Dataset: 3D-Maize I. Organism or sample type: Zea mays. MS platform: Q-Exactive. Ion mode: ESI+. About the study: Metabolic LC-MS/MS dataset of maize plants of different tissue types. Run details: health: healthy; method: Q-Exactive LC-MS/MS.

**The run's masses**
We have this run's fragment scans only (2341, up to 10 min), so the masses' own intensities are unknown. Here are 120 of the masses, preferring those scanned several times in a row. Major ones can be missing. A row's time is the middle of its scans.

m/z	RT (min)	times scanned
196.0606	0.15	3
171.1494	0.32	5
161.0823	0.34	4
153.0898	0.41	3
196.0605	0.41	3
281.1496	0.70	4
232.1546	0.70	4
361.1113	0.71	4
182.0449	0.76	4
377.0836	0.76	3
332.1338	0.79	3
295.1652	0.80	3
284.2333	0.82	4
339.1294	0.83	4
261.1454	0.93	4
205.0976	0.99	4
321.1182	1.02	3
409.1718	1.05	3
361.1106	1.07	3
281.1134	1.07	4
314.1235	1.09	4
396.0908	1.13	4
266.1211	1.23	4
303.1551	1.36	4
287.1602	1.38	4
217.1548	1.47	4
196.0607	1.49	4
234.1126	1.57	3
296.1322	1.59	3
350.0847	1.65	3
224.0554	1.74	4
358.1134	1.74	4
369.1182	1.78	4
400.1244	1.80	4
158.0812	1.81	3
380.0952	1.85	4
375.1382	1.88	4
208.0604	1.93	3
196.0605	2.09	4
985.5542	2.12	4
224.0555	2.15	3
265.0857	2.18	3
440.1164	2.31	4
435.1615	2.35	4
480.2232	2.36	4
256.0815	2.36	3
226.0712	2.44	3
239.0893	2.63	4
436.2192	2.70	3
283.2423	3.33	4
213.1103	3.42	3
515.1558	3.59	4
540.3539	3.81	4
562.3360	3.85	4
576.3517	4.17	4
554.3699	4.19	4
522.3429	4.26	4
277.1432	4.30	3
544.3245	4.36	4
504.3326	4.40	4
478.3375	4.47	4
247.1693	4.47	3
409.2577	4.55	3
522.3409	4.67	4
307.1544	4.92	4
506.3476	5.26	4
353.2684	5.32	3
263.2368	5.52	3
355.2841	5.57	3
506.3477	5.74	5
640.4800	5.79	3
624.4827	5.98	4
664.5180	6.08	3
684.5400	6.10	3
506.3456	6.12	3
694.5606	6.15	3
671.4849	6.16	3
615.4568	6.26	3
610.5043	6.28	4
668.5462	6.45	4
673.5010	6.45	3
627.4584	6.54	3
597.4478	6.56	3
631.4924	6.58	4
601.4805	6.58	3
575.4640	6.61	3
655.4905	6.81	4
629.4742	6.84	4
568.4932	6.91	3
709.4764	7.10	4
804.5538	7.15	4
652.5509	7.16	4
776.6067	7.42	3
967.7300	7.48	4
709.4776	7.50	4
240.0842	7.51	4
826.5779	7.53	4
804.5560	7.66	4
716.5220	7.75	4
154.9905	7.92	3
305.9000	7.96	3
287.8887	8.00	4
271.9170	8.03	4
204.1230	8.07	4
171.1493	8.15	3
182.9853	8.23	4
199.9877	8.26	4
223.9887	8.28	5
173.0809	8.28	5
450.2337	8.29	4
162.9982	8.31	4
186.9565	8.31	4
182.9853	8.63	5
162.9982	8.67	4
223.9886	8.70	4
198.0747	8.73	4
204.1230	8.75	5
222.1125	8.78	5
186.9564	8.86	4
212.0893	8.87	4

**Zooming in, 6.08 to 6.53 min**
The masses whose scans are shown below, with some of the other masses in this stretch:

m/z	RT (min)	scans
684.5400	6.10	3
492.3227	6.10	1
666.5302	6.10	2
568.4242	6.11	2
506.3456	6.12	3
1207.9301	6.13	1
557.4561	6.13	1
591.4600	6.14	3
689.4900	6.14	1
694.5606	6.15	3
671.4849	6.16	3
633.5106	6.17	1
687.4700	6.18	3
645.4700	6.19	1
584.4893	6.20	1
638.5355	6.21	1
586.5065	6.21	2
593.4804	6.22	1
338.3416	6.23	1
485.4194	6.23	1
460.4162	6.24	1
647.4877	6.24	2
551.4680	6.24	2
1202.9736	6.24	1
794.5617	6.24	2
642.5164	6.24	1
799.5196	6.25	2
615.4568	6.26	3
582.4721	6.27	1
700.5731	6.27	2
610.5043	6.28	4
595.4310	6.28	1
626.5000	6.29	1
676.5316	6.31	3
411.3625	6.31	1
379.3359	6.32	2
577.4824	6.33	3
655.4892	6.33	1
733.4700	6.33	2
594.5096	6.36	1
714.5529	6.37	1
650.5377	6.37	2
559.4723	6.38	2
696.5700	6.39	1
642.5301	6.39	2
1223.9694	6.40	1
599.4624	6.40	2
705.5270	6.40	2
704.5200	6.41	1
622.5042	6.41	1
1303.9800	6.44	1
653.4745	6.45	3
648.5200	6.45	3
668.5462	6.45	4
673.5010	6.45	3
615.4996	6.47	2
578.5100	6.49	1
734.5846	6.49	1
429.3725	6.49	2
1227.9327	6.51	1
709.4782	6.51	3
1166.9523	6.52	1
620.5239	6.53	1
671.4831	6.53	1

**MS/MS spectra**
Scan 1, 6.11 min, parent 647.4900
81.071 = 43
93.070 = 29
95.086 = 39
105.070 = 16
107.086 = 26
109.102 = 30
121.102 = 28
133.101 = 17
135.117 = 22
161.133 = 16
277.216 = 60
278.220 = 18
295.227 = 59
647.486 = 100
Best ion formula, uncertain: C39H67O7+. (p = 0.76).
Peak assignments:
- 81.071 C6H9+
- 93.070 C7H9+
- 95.086 C7H11+
- 105.070 C8H9+
- 107.086 C8H11+
- 109.102 C8H13+
- 133.101 C10H13+
- 135.117 C10H15+
- 161.133 C12H17+
- 277.216 C18H29O2+
- 295.227 C18H31O3+
- 647.486 precursor

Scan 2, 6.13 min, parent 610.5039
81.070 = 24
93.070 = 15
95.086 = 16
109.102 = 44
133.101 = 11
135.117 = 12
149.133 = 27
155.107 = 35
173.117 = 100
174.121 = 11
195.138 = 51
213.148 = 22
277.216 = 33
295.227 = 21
Ion C36H68NO6+, likely [M+NH4]+ of C36H64O6; structure open. (p = 0.97). Likely class: Fatty Acyls.
Peak assignments:
- 81.070 C6H9+
- 93.070 C7H9+
- 95.086 C7H11+
- 109.102 C8H13+
- 133.101 C10H13+
- 135.117 C10H15+
- 149.133 C11H17+
- 155.107 C9H15O2+
- 173.117 C9H17O3+
- 195.138 C12H19O2+
- 213.148 C12H21O3+
- 277.216 C18H29O2+
- 295.227 C18H31O3+

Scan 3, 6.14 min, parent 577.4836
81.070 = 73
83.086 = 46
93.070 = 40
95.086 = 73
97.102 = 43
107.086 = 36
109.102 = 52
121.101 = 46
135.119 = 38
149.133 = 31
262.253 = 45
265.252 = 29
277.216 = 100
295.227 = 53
Best ion formula, uncertain: C36H65O5+. A better scan would help confirm this. (p = 0.83).
Peak assignments:
- 81.070 C6H9+
- 83.086 C6H11+
- 93.070 C7H9+
- 95.086 C7H11+
- 97.102 C7H13+
- 107.086 C8H11+
- 109.102 C8H13+
- 149.133 C11H17+
- 265.252 C18H33O+
- 277.216 C18H29O2+
- 295.227 C18H31O3+

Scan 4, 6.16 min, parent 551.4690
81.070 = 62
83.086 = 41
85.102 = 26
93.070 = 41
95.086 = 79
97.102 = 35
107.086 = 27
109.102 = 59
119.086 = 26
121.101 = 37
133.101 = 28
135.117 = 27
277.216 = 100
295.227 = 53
Best ion formula, uncertain: C34H63O5+. (p = 0.68).
Peak assignments:
- 81.070 C6H9+
- 83.086 C6H11+
- 85.102 C6H13+
- 93.070 C7H9+
- 95.086 C7H11+
- 97.102 C7H13+
- 107.086 C8H11+
- 109.102 C8H13+
- 119.086 C9H11+
- 133.101 C10H13+
- 135.117 C10H15+
- 277.216 C18H29O2+
- 295.227 C18H31O3+

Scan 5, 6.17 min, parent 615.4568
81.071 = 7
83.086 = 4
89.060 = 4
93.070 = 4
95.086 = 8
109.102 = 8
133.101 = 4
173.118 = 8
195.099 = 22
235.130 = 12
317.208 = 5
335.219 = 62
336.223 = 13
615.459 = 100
Ion C36H64NaO6+, likely [M+Na]+ of C36H64O6; structure open. (p = 0.88). Likely class: Fatty Acyls.
Peak assignments:
- 81.071 C6H9+
- 83.086 C6H11+
- 93.070 C7H9+
- 95.086 C7H11+
- 109.102 C8H13+
- 133.101 C10H13+
- 173.118 C9H17O3+
- 195.099 C9H16NaO3+
- 235.130 C12H20NaO3+
- 317.208 C18H30NaO3+
- 335.219 C18H32NaO4+
- 615.459 precursor

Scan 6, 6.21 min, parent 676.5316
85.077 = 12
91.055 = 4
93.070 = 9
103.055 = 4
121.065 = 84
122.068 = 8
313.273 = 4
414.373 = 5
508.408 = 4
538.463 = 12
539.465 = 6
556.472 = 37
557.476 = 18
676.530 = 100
Low-mass fragments fit 121.065 C8H9O+, 93.070 C7H9+, 91.055 C7H7+, 85.077 C4H9N2+.

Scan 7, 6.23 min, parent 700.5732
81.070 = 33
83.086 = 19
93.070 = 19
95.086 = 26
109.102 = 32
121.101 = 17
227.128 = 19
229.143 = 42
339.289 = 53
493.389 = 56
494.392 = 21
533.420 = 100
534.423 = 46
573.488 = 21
Low-mass fragments fit 109.102 C8H13+, 95.086 C7H11+, 93.070 C7H9+, 83.086 C6H11+, 81.070 C6H9+.

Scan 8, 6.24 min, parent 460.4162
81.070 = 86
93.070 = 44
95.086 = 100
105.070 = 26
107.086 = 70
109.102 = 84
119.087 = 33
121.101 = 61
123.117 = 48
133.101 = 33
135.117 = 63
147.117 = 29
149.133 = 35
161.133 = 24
Ion C30H54NO2+, likely [M+NH4]+ of C30H50O2; structure open. (p = 0.95). Likely class: Prenol lipids.
Candidates for C30H50O2 [M+NH4]+, with the chance of each:
- diepoxysqualene, CC(=CCCC=C(C)CCC=C(C)CCC1OC1(C)C)CCC=C(C)CCC1OC1(C)C (0.20)
- CC(=CCCC=C(C)CCC1OC1(C)C)CCC=C(C)CCC=C(C)CCC1OC1(C)C (0.03)
- none of these (0.77)
Peak assignments:
- 81.070 C6H9+
- 93.070 C7H9+
- 95.086 C7H11+
- 105.070 C8H9+
- 107.086 C8H11+
- 109.102 C8H13+
- 133.101 C10H13+
- 135.117 C10H15+
- 147.117 C11H15+
- 149.133 C11H17+
- 161.133 C12H17+

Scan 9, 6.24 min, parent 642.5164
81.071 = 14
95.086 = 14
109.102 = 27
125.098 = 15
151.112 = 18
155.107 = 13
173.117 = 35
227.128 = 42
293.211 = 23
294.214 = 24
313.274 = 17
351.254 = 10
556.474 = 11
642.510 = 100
Low-mass fragments fit 155.107 C9H15O2+, 109.102 C8H13+, 95.086 C7H11+, 81.071 C6H9+.

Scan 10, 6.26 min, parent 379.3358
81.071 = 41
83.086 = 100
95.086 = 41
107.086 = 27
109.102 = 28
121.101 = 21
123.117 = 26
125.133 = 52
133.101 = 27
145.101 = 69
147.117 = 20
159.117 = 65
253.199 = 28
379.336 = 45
The ion is C28H43+. (p = 1.00). Likely class: Steroids and steroid derivatives.
Candidates, with the chance of each:
- Ergosterol, CC(C)C(C)C=CC(C)C1CCC2C3=CC=C4CC(O)CCC4(C)C3CCC21C as [M+H-H2O]+ (0.26)
- CC(C)C(C)C=CC(C)C1CCC2C3C(O)C=C4CC(O)CCC4(C)C3CCC12C as [M+H-2H2O]+ (0.08)
- CC1=C(C=CC2=CCCC3(C)C2CCC3C(C)C=CC(C)C(C)C)CC(O)CC1 as [M+H-H2O]+ (0.04)
- ergosta-7,22-diene-3beta,6beta-diol, CC(C)C(C)C=CC(C)C1CCC2C3=CC(O)C4CC(O)CCC4(C)C3CCC21C as [M+H-2H2O]+ (0.03)
- none of these (0.59)
Peak assignments:
- 81.071 C6H9+
- 83.086 C6H11+
- 95.086 C7H11+
- 107.086 C8H11+
- 109.102 C8H13+
- 125.133 C9H17+
- 133.101 C10H13+
- 145.101 C11H13+
- 147.117 C11H15+
- 159.117 C12H15+
- 379.336 precursor

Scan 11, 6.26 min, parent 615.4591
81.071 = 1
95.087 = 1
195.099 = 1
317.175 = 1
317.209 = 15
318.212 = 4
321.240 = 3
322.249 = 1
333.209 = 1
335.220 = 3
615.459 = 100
Best ion formula, uncertain: C36H64NaO6+. (p = 0.51).
Peak assignments:
- 195.099 C9H16NaO3+
- 317.175 C19H25O4+
- 317.209 C18H30NaO3+
- 321.240 C18H34NaO3+
- 335.220 C18H32NaO4+
- 615.459 precursor

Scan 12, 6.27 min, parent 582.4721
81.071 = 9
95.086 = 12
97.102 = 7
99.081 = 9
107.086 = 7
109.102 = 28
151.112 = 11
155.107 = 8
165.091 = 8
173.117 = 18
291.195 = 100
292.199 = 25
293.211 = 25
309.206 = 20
Ion C34H64NO6+, likely [M+NH4]+ of C34H60O6; structure open. (p = 0.93).
Peak assignments:
- 95.086 C7H11+
- 97.102 C7H13+
- 99.081 C6H11O+
- 107.086 C8H11+
- 109.102 C8H13+
- 151.112 C10H15O+
- 155.107 C9H15O2+
- 165.091 C10H13O2+
- 173.117 C9H17O3+
- 291.195 C18H27O3+
- 293.211 C18H29O3+
- 309.206 C18H29O4+

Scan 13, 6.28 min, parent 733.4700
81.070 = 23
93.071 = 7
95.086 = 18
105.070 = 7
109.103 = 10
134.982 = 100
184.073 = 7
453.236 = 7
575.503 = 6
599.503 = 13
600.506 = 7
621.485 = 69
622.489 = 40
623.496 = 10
Low-mass fragments fit 105.070 C8H9+, 95.086 C7H11+, 81.070 C6H9+.

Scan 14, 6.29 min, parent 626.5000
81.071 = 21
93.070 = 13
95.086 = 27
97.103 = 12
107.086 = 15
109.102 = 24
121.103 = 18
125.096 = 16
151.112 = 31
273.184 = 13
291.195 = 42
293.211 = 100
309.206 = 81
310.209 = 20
Tentative formulas, best first: C36H68NO7+, score 0.67. Assuming C36H68NO7+: fragment formulas: 309.206 C18H29O4+, 293.211 C18H29O3+, 291.195 C18H27O3+, 273.184 C18H25O2+, 151.112 C10H15O+, 125.096 C8H13O+, 109.102 C8H13+, 107.086 C8H11+, 95.086 C7H11+, 93.070 C7H9+, 81.071 C6H9+.

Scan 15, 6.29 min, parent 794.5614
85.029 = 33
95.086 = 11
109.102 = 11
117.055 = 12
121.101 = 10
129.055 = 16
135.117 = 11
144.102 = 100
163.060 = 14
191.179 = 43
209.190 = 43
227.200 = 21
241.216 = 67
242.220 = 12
The ion is C41H80NO13+. (p = 0.99).
Peak assignments:
- 85.029 C4H5O2+
- 95.086 C7H11+
- 109.102 C8H13+
- 117.055 C5H9O3+
- 129.055 C6H9O3+
- 135.117 C10H15+
- 163.060 C6H11O5+
- 191.179 C14H23+
- 209.190 C14H25O+
- 227.200 C14H27O2+
- 241.216 C15H29O2+

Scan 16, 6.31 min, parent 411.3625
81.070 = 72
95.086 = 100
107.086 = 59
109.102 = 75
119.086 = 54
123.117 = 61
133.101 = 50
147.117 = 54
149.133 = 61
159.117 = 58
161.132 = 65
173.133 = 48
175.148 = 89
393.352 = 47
The ion is C29H47O+. (p = 0.99). Likely class: Steroids and steroid derivatives.
Peak assignments:
- 81.070 C6H9+
- 95.086 C7H11+
- 107.086 C8H11+
- 109.102 C8H13+
- 119.086 C9H11+
- 133.101 C10H13+
- 147.117 C11H15+
- 149.133 C11H17+
- 159.117 C12H15+
- 161.132 C12H17+
- 173.133 C13H17+
- 175.148 C13H19+
- 393.352 C29H45+ loss of H2O

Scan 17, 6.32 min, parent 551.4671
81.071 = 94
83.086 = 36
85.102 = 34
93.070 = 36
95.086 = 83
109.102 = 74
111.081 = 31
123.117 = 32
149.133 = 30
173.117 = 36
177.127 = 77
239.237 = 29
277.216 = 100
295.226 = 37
Best ion formula, uncertain: C34H63O5+. (p = 0.68).
Peak assignments:
- 81.071 C6H9+
- 83.086 C6H11+
- 85.102 C6H13+
- 93.070 C7H9+
- 95.086 C7H11+
- 109.102 C8H13+
- 111.081 C7H11O+
- 149.133 C11H17+
- 173.117 C9H17O3+
- 177.127 C12H17O+
- 239.237 C16H31O+
- 277.216 C18H29O2+
- 295.226 C18H31O3+

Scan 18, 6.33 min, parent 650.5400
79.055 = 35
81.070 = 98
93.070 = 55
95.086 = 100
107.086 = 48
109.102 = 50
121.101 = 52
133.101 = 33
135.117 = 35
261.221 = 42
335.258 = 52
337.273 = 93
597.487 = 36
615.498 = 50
Low-mass fragments fit 135.117 C10H15+, 133.101 C10H13+, 109.102 C8H13+, 107.086 C8H11+, 95.086 C7H11+, 93.070 C7H9+, 81.070 C6H9+, 79.055 C6H7+.

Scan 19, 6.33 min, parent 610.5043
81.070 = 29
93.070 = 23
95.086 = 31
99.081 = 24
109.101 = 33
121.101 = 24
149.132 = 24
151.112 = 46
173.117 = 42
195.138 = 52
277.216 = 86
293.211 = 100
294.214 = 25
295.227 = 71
Best ion formula, uncertain: C36H68NO6+. (p = 0.76).
Peak assignments:
- 81.070 C6H9+
- 93.070 C7H9+
- 95.086 C7H11+
- 99.081 C6H11O+
- 109.101 C8H13+
- 149.132 C11H17+
- 151.112 C10H15O+
- 173.117 C9H17O3+
- 195.138 C12H19O2+
- 277.216 C18H29O2+
- 293.211 C18H29O3+
- 295.227 C18H31O3+

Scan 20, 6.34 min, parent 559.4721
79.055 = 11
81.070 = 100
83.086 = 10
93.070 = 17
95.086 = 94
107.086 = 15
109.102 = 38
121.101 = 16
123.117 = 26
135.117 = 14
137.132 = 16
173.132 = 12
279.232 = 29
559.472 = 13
Best ion formula, uncertain: C36H63O4+. (p = 0.82).
Peak assignments:
- 79.055 C6H7+
- 81.070 C6H9+
- 83.086 C6H11+
- 93.070 C7H9+
- 95.086 C7H11+
- 107.086 C8H11+
- 109.102 C8H13+
- 135.117 C10H15+
- 137.132 C10H17+
- 173.132 C13H17+
- 279.232 C18H31O2+
- 559.472 precursor

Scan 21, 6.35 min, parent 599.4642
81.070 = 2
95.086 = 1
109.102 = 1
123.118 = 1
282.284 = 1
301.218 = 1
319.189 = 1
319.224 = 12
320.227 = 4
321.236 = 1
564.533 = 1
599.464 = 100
Ion C36H64NaO5+, likely [M+Na]+ of C36H64O5; structure open. A better scan would help confirm this. (p = 0.71).
Peak assignments:
- 81.070 C6H9+
- 95.086 C7H11+
- 109.102 C8H13+
- 319.189 C17H28NaO4+
- 319.224 C18H32NaO3+
- 599.464 precursor

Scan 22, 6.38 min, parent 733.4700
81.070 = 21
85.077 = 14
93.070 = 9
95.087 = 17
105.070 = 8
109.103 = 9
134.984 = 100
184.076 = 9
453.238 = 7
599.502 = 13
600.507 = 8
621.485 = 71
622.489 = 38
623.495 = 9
Low-mass fragments fit 105.070 C8H9+, 93.070 C7H9+, 85.077 C4H9N2+, 81.070 C6H9+.

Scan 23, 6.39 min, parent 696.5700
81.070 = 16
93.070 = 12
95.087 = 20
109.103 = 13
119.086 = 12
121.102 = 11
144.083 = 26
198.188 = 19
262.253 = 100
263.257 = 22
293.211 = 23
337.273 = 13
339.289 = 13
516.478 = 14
Low-mass fragments fit 119.086 C9H11+, 93.070 C7H9+, 81.070 C6H9+.

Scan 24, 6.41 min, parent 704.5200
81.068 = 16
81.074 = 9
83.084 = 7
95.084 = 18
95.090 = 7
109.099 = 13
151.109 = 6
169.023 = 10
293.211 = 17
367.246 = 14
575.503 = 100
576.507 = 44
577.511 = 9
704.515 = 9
Ion C38H75NO8P+, likely [M+NH4]+ of C38H71O8P; structure open. (p = 0.88). Likely class: Glycerophospholipids. A better scan would help confirm this.
Candidates for C38H71O8P [M+NH4]+, with the chance of each:
- CCCCCC=CCC=CCCCCCCCC(=O)OC(COC(=O)CCCCCCCCCCCCCCC)COP(=O)(O)OC (0.27)
- CCCCC=CCC=CCCCCCCCC(=O)OC(COC(=O)CCCCCCCCCCCCCCCC)COP(=O)(O)OC (0.04)
- none of these (0.69)
Peak assignments:
- 293.211 C18H29O3+
- 575.503 C37H67O4+

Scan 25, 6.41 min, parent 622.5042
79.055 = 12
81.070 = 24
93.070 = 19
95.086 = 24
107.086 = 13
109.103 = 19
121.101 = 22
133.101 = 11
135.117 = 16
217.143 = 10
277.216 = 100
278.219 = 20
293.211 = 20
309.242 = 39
Best ion formula, uncertain: C37H68NO6+. (p = 0.52).
Candidates for C37H64O6 [M+NH4]+, with the chance of each:
- CCCCCC1OC1CC=CCCCCCCCC(=O)OCOC(=O)CCCCCCCC=CCC1OC1CCCCC (0.22)
- none of these (0.78)
Peak assignments:
- 79.055 C6H7+
- 81.070 C6H9+
- 93.070 C7H9+
- 95.086 C7H11+
- 107.086 C8H11+
- 133.101 C10H13+
- 135.117 C10H15+
- 217.143 C11H21O4+
- 277.216 C18H29O2+
- 293.211 C18H29O3+
- 309.242 C19H33O3+

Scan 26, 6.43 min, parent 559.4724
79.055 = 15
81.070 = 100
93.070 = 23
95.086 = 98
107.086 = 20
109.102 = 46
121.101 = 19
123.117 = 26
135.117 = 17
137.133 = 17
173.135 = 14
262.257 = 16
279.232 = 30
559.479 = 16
Best ion formula, uncertain: C36H63O4+. (p = 0.82).
Peak assignments:
- 79.055 C6H7+
- 81.070 C6H9+
- 93.070 C7H9+
- 95.086 C7H11+
- 107.086 C8H11+
- 109.102 C8H13+
- 135.117 C10H15+
- 137.133 C10H17+
- 279.232 C18H31O2+
- 559.479 precursor

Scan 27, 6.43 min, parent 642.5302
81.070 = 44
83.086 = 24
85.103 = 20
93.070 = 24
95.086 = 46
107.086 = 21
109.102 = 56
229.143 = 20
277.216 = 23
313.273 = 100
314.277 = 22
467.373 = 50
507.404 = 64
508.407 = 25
Best ion formula, uncertain: C37H72NO7+. (p = 0.69).
Peak assignments:
- 81.070 C6H9+
- 83.086 C6H11+
- 93.070 C7H9+
- 95.086 C7H11+
- 107.086 C8H11+
- 109.102 C8H13+
- 229.143 C12H21O4+
- 277.216 C18H29O2+
- 313.273 C19H37O3+
- 467.373 C28H51O5+ loss of C9H21NO2

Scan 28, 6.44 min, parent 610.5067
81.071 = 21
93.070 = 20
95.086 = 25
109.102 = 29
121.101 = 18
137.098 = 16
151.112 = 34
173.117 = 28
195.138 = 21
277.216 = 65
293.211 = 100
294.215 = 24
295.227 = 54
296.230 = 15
Best ion formula, uncertain: C36H68NO6+. (p = 0.76).
Peak assignments:
- 81.071 C6H9+
- 93.070 C7H9+
- 95.086 C7H11+
- 109.102 C8H13+
- 151.112 C10H15O+
- 173.117 C9H17O3+
- 195.138 C12H19O2+
- 277.216 C18H29O2+
- 293.211 C18H29O3+
- 295.227 C18H31O3+

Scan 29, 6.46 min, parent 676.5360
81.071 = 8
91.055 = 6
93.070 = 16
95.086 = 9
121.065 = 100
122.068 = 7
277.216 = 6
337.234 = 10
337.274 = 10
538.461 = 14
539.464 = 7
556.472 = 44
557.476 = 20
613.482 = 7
Low-mass fragments fit 121.065 C8H9O+, 95.086 C7H11+, 93.070 C7H9+, 91.055 C7H7+, 81.071 C6H9+.

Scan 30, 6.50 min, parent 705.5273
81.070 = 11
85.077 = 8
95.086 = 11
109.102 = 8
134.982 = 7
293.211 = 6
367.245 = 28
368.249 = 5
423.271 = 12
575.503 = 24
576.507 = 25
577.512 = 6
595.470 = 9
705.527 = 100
Ion C38H75NO8P+, likely [M+NH4]+ of C38H71O8P; structure open. The selected precursor is its M+1 isotope peak. (p = 0.72)

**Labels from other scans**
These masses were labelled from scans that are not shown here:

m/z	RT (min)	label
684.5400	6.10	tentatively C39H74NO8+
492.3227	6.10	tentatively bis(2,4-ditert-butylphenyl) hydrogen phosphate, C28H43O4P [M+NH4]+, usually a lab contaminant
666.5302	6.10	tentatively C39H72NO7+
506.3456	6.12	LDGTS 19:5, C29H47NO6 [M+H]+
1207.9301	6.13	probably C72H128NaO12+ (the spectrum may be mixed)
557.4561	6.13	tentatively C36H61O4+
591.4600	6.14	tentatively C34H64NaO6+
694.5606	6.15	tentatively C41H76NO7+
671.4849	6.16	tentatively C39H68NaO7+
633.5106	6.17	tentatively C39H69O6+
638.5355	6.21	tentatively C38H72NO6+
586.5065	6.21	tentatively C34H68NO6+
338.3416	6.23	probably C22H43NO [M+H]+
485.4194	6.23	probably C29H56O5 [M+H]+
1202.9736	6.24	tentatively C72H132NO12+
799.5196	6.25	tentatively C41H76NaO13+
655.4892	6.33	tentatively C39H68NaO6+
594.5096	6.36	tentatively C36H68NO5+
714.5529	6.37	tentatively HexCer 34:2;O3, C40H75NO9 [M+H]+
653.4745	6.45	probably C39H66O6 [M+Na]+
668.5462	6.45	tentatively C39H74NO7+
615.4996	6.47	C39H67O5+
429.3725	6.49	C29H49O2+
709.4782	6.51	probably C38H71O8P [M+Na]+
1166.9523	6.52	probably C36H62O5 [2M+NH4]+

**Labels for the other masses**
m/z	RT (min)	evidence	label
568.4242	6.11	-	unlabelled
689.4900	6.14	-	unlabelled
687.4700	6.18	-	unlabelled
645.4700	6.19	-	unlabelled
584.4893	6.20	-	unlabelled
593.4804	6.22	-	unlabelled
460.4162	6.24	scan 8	probably C30H50O2 [M+NH4]+
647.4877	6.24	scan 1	tentatively C39H67O7+
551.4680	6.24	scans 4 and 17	tentatively C34H63O5+
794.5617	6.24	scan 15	C41H80NO13+
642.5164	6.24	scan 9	unlabelled
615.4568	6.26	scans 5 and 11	probably C36H64O6 [M+Na]+
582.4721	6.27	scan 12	probably C34H60O6 [M+NH4]+
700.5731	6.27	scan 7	unlabelled
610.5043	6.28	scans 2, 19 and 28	probably C36H64O6 [M+NH4]+
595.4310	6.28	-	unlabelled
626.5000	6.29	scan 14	unlabelled
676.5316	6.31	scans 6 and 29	unlabelled
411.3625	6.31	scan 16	C29H47O+
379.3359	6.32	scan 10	C28H43+
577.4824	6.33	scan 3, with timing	probably [M+H]+ of the molecule that gives 599.4624 (C36H64O5)
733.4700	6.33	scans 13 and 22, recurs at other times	unlabelled (perhaps background, or a peak's tail)
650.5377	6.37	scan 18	unlabelled
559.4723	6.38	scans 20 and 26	tentatively C36H63O4+
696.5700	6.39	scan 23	unlabelled
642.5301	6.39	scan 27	tentatively C37H72NO7+
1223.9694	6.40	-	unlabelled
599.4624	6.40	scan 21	probably C36H64O5 [M+Na]+
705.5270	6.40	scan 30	perhaps an isotope peak of C38H75NO8P+
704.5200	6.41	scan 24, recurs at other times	probably C38H71O8P [M+NH4]+ (perhaps background, or a peak's tail)
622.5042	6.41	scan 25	tentatively C37H68NO6+
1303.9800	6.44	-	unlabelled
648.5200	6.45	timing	probably [M+NH4]+ of the molecule that gives 653.4745 (C39H66O6)
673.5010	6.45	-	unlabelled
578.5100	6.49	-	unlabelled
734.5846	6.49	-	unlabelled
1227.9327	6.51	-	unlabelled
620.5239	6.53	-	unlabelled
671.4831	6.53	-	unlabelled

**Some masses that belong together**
- At 6.40 min, 2 masses probably come from one molecule, C36H64O5: 599.4624 [M+Na]+ and 577.4824 [M+H]+.
- At 6.45 min, 2 masses probably come from one molecule, C39H66O6: 653.4745 [M+Na]+ and 648.5200 [M+NH4]+.